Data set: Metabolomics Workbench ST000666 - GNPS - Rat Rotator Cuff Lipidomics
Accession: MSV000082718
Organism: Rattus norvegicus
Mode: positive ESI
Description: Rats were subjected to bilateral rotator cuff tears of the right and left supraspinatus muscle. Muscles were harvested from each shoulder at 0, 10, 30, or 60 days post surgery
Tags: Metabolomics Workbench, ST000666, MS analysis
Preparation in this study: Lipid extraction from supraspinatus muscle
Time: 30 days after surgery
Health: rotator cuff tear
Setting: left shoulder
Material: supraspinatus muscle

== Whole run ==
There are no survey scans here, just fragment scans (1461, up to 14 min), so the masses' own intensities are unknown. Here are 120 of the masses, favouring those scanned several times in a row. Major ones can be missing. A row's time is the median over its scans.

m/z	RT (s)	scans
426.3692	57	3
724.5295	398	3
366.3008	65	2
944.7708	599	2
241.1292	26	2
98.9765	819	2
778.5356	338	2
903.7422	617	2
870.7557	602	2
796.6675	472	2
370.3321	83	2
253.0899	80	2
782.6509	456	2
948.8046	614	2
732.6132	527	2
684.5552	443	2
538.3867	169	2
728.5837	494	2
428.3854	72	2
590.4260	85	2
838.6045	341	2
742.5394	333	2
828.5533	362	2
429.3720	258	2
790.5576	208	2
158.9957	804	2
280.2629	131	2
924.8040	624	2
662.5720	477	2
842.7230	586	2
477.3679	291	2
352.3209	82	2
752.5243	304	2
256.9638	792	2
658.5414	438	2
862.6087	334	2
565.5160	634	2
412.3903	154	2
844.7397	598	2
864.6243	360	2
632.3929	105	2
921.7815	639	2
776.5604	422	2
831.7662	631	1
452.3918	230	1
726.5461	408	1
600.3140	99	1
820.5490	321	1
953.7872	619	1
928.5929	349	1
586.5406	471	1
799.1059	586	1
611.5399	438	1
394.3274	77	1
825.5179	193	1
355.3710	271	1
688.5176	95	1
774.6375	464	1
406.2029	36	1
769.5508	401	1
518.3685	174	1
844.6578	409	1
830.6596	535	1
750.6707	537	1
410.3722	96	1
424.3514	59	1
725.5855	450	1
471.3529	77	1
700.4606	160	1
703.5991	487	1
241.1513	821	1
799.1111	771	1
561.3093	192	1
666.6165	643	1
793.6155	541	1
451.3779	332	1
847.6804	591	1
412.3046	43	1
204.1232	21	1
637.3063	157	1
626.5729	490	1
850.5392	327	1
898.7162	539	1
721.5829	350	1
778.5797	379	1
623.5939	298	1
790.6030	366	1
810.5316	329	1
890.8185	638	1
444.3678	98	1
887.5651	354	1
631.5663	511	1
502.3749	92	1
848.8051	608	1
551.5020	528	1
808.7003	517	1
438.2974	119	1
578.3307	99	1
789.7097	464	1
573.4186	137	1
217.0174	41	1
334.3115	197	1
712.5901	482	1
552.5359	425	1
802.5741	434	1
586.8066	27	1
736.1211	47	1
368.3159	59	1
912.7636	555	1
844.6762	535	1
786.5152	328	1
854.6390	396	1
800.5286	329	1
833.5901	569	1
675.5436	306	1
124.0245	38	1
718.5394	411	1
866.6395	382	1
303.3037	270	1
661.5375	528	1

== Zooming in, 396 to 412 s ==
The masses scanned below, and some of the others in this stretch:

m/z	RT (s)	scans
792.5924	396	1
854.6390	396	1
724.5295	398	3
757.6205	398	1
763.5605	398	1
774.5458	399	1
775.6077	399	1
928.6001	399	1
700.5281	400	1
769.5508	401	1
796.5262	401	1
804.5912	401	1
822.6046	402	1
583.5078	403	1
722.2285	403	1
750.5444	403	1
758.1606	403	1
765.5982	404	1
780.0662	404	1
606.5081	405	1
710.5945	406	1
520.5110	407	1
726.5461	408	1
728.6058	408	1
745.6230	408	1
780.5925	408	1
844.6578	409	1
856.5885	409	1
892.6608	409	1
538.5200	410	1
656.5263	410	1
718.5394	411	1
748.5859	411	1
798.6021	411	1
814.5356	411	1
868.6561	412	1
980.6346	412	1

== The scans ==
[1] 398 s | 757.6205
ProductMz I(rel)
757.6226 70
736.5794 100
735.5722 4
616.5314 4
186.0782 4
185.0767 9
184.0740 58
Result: SM 38:2;O2, C43H85N2O6P, [M+H]+; sphingomyelin by its class-specific fragments.
Annotated peaks: 757.6226 C43H86N2O6P+ (precursor); 184.0740 C5H15NO4P+

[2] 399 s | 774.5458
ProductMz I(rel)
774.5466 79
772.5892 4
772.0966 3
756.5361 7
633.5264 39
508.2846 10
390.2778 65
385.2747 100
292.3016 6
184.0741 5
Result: Likely formula C45H76NO7P ([M+H]+, ion C45H77NO7P+). Confidence 1.00.
Annotated peaks: 774.5466 C45H77NO7P+ (precursor); 756.5361 C45H75NO6P+ loss of H2O; 633.5264 C43H69O3+; 508.2846 C27H43NO6P+; 385.2747 C25H37O3+; 292.3016 C20H38N+; 184.0741 C5H15NO4P+

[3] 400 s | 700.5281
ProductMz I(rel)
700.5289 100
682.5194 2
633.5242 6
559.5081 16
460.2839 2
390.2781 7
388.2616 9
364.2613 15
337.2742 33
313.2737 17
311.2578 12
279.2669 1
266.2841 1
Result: A weak lead: PE O-34:3, C39H74NO7P, [M+H]+. Confidence 0.55.
Annotated peaks: 700.5289 C39H75NO7P+ (precursor); 682.5194 C39H73NO6P+ loss of H2O; 633.5242 C36H74O6P+ loss of C3HNO; 559.5081 C37H67O3+; 460.2839 C23H43NO6P+; 390.2781 C20H41NO4P+; 388.2616 C20H39NO4P+; 364.2613 C18H39NO4P+; 337.2742 C21H37O3+; 313.2737 C19H37O3+; 311.2578 C19H35O3+

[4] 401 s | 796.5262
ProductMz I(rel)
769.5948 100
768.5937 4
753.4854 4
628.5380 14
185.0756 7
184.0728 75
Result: Elutes with scan 2, and the two masses fit one molecule, C45H76NO7P, as [M+H]+ there and [M+Na]+ here. The ion is then C45H76NNaO7P+.

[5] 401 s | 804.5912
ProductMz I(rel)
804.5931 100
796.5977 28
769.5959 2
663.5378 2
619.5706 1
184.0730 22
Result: Ion formula probably C47H83NO7P+.

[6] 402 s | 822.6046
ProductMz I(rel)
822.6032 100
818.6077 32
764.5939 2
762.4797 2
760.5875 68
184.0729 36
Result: Ion formula probably C47H85NO8P+.

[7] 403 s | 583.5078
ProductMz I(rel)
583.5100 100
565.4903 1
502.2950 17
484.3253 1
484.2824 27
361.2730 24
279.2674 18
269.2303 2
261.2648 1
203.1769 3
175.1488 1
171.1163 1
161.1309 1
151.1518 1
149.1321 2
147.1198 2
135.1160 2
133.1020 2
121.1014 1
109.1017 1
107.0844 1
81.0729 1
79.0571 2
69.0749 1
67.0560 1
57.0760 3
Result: Small ions: 149.1321 C11H17+, 133.1020 C10H13+. No formula scored well. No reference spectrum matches.

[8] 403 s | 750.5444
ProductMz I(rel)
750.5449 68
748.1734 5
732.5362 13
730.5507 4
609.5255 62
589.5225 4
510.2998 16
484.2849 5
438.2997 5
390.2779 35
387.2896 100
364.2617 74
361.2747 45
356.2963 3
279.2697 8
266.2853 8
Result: Likely formula C43H76NO7P ([M+H]+, ion C43H77NO7P+). Confidence 0.98. Class: Glycerophospholipids.
Annotated peaks: 750.5449 C43H77NO7P+ (precursor); 732.5362 C43H75NO6P+ loss of H2O; 609.5255 C41H69O3+; 510.2998 C27H45NO6P+; 484.2849 C25H43NO6P+; 438.2997 C21H45NO6P+; 387.2896 C25H39O3+; 364.2617 C18H39NO4P+; 361.2747 C23H37O3+; 279.2697 C19H35O+; 266.2853 C18H36N+

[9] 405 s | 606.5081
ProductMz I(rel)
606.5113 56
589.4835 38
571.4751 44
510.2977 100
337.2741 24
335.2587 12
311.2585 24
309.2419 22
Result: [M+NH4]+ of DG 34:4, C37H64O5 (rule-based lipid annotation).
Annotated peaks: 606.5113 C37H68NO5+ (precursor); 589.4835 C37H65O5+ loss of NH3; 571.4751 C37H63O4+ loss of H2O + NH3; 337.2741 C21H37O3+; 335.2587 C21H35O3+; 311.2585 C19H35O3+; 309.2419 C19H33O3+

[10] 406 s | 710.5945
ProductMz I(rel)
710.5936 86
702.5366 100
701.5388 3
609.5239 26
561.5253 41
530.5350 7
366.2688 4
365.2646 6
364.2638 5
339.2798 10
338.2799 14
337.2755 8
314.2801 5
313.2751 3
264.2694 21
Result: Ion formula probably C42H80NO7+. A better scan would help confirm this.

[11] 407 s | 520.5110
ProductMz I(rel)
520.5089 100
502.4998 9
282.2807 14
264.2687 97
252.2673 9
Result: Composition C34H66NO2+; not identified further. Confidence 1.00.
Annotated peaks: 520.5089 C34H66NO2+ (precursor); 502.4998 C34H64NO+ loss of H2O; 282.2807 C18H36NO+; 264.2687 C18H34N+

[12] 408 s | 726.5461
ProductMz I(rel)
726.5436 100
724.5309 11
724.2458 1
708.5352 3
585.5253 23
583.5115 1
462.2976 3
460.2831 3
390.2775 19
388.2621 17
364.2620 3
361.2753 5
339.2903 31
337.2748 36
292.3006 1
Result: Likely formula C41H76NO7P ([M+H]+, ion C41H77NO7P+). Confidence 0.96. Class: Glycerophospholipids.
Annotated peaks: 726.5436 C41H77NO7P+ (precursor); 708.5352 C41H75NO6P+ loss of H2O; 585.5253 C39H69O3+; 583.5115 C39H67O3+; 462.2976 C23H45NO6P+; 460.2831 C23H43NO6P+; 361.2753 C23H37O3+; 339.2903 C21H39O3+; 337.2748 C21H37O3+

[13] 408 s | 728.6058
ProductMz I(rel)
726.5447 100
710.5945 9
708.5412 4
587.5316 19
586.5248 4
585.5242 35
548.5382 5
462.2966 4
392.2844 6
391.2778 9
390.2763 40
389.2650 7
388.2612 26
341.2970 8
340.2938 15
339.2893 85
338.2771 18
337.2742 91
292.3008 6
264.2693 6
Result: Ion formula probably C42H82NO8+. A better scan would help confirm this. Confidence 0.86.
Annotated peaks: 710.5945 C42H80NO7+ loss of H2O; 585.5242 C39H69O3+; 548.5382 C36H70NO2+; 390.2763 C24H38O4+•; 388.2612 C24H36O4+•; 339.2893 C21H39O3+; 337.2742 C21H37O3+; 292.3008 C20H38N+; 264.2693 C18H34N+

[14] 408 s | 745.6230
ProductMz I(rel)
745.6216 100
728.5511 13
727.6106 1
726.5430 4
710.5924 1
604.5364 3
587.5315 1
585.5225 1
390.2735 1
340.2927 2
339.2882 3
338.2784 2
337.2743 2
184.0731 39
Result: Lipid: SM 37:1;O2 (C42H85N2O6P, [M+H]+).
Annotated peaks: 745.6216 C42H86N2O6P+ (precursor); 339.2882 C21H39O3+; 337.2743 C21H37O3+; 184.0731 C5H15NO4P+

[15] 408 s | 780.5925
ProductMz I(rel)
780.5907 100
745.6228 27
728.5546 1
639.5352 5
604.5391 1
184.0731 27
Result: Ion formula probably C45H83NO7P+. Confidence 0.79.
Annotated peaks: 780.5907 C45H83NO7P+ (precursor); 184.0731 C5H15NO4P+

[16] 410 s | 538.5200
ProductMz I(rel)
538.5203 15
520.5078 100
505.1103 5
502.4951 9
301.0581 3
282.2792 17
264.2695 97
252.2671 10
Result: Cer 18:1;O2/16:0, C34H67NO3, [M+H]+; ceramide by its class-specific fragments.
Annotated peaks: 538.5203 C34H68NO3+ (precursor); 520.5078 C34H66NO2+ loss of H2O; 282.2792 C18H36NO+; 264.2695 C18H34N+

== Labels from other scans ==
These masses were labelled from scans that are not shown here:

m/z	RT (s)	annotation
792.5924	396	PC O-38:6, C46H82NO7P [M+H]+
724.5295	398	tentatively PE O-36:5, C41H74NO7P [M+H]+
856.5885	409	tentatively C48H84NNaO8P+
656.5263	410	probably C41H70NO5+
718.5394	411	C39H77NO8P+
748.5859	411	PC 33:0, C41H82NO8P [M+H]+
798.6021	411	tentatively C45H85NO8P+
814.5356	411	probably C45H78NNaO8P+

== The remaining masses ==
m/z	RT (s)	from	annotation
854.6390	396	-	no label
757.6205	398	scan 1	SM 38:2;O2, C43H85N2O6P [M+H]+
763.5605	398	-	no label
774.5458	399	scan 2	probably C45H76NO7P [M+H]+
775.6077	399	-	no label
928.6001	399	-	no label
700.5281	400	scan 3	tentatively PE O-34:3, C39H74NO7P [M+H]+
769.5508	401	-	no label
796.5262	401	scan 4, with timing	probably [M+Na]+ of the molecule that gives 774.5458 (C45H76NO7P)
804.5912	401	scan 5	tentatively C47H83NO7P+
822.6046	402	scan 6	tentatively C47H85NO8P+
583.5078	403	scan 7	no label
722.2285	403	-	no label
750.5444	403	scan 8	probably C43H76NO7P [M+H]+
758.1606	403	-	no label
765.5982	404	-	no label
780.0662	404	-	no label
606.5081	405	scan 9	DG 34:4, C37H64O5 [M+NH4]+
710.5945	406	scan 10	tentatively C42H80NO7+
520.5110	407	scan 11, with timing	probably [M+H-H2O]+ of the molecule that gives 538.5200 (Cer 18:1;O2/16:0)
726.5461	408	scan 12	probably C41H76NO7P [M+H]+
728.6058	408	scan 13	tentatively C42H82NO8+
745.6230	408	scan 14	SM 37:1;O2, C42H85N2O6P [M+H]+
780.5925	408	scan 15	tentatively C45H83NO7P+
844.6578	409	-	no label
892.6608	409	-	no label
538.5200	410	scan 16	Cer 18:1;O2/16:0, C34H67NO3 [M+H]+
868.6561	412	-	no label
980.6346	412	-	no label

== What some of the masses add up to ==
- At 399 s, 2 masses probably come from one molecule, C45H76NO7P: 774.5458 [M+H]+ and 796.5262 [M+Na]+.
- At 410 s, 2 masses probably come from one molecule, Cer 18:1;O2/16:0 (C34H67NO3): 538.5200 [M+H]+ and 520.5110 [M+H-H2O]+.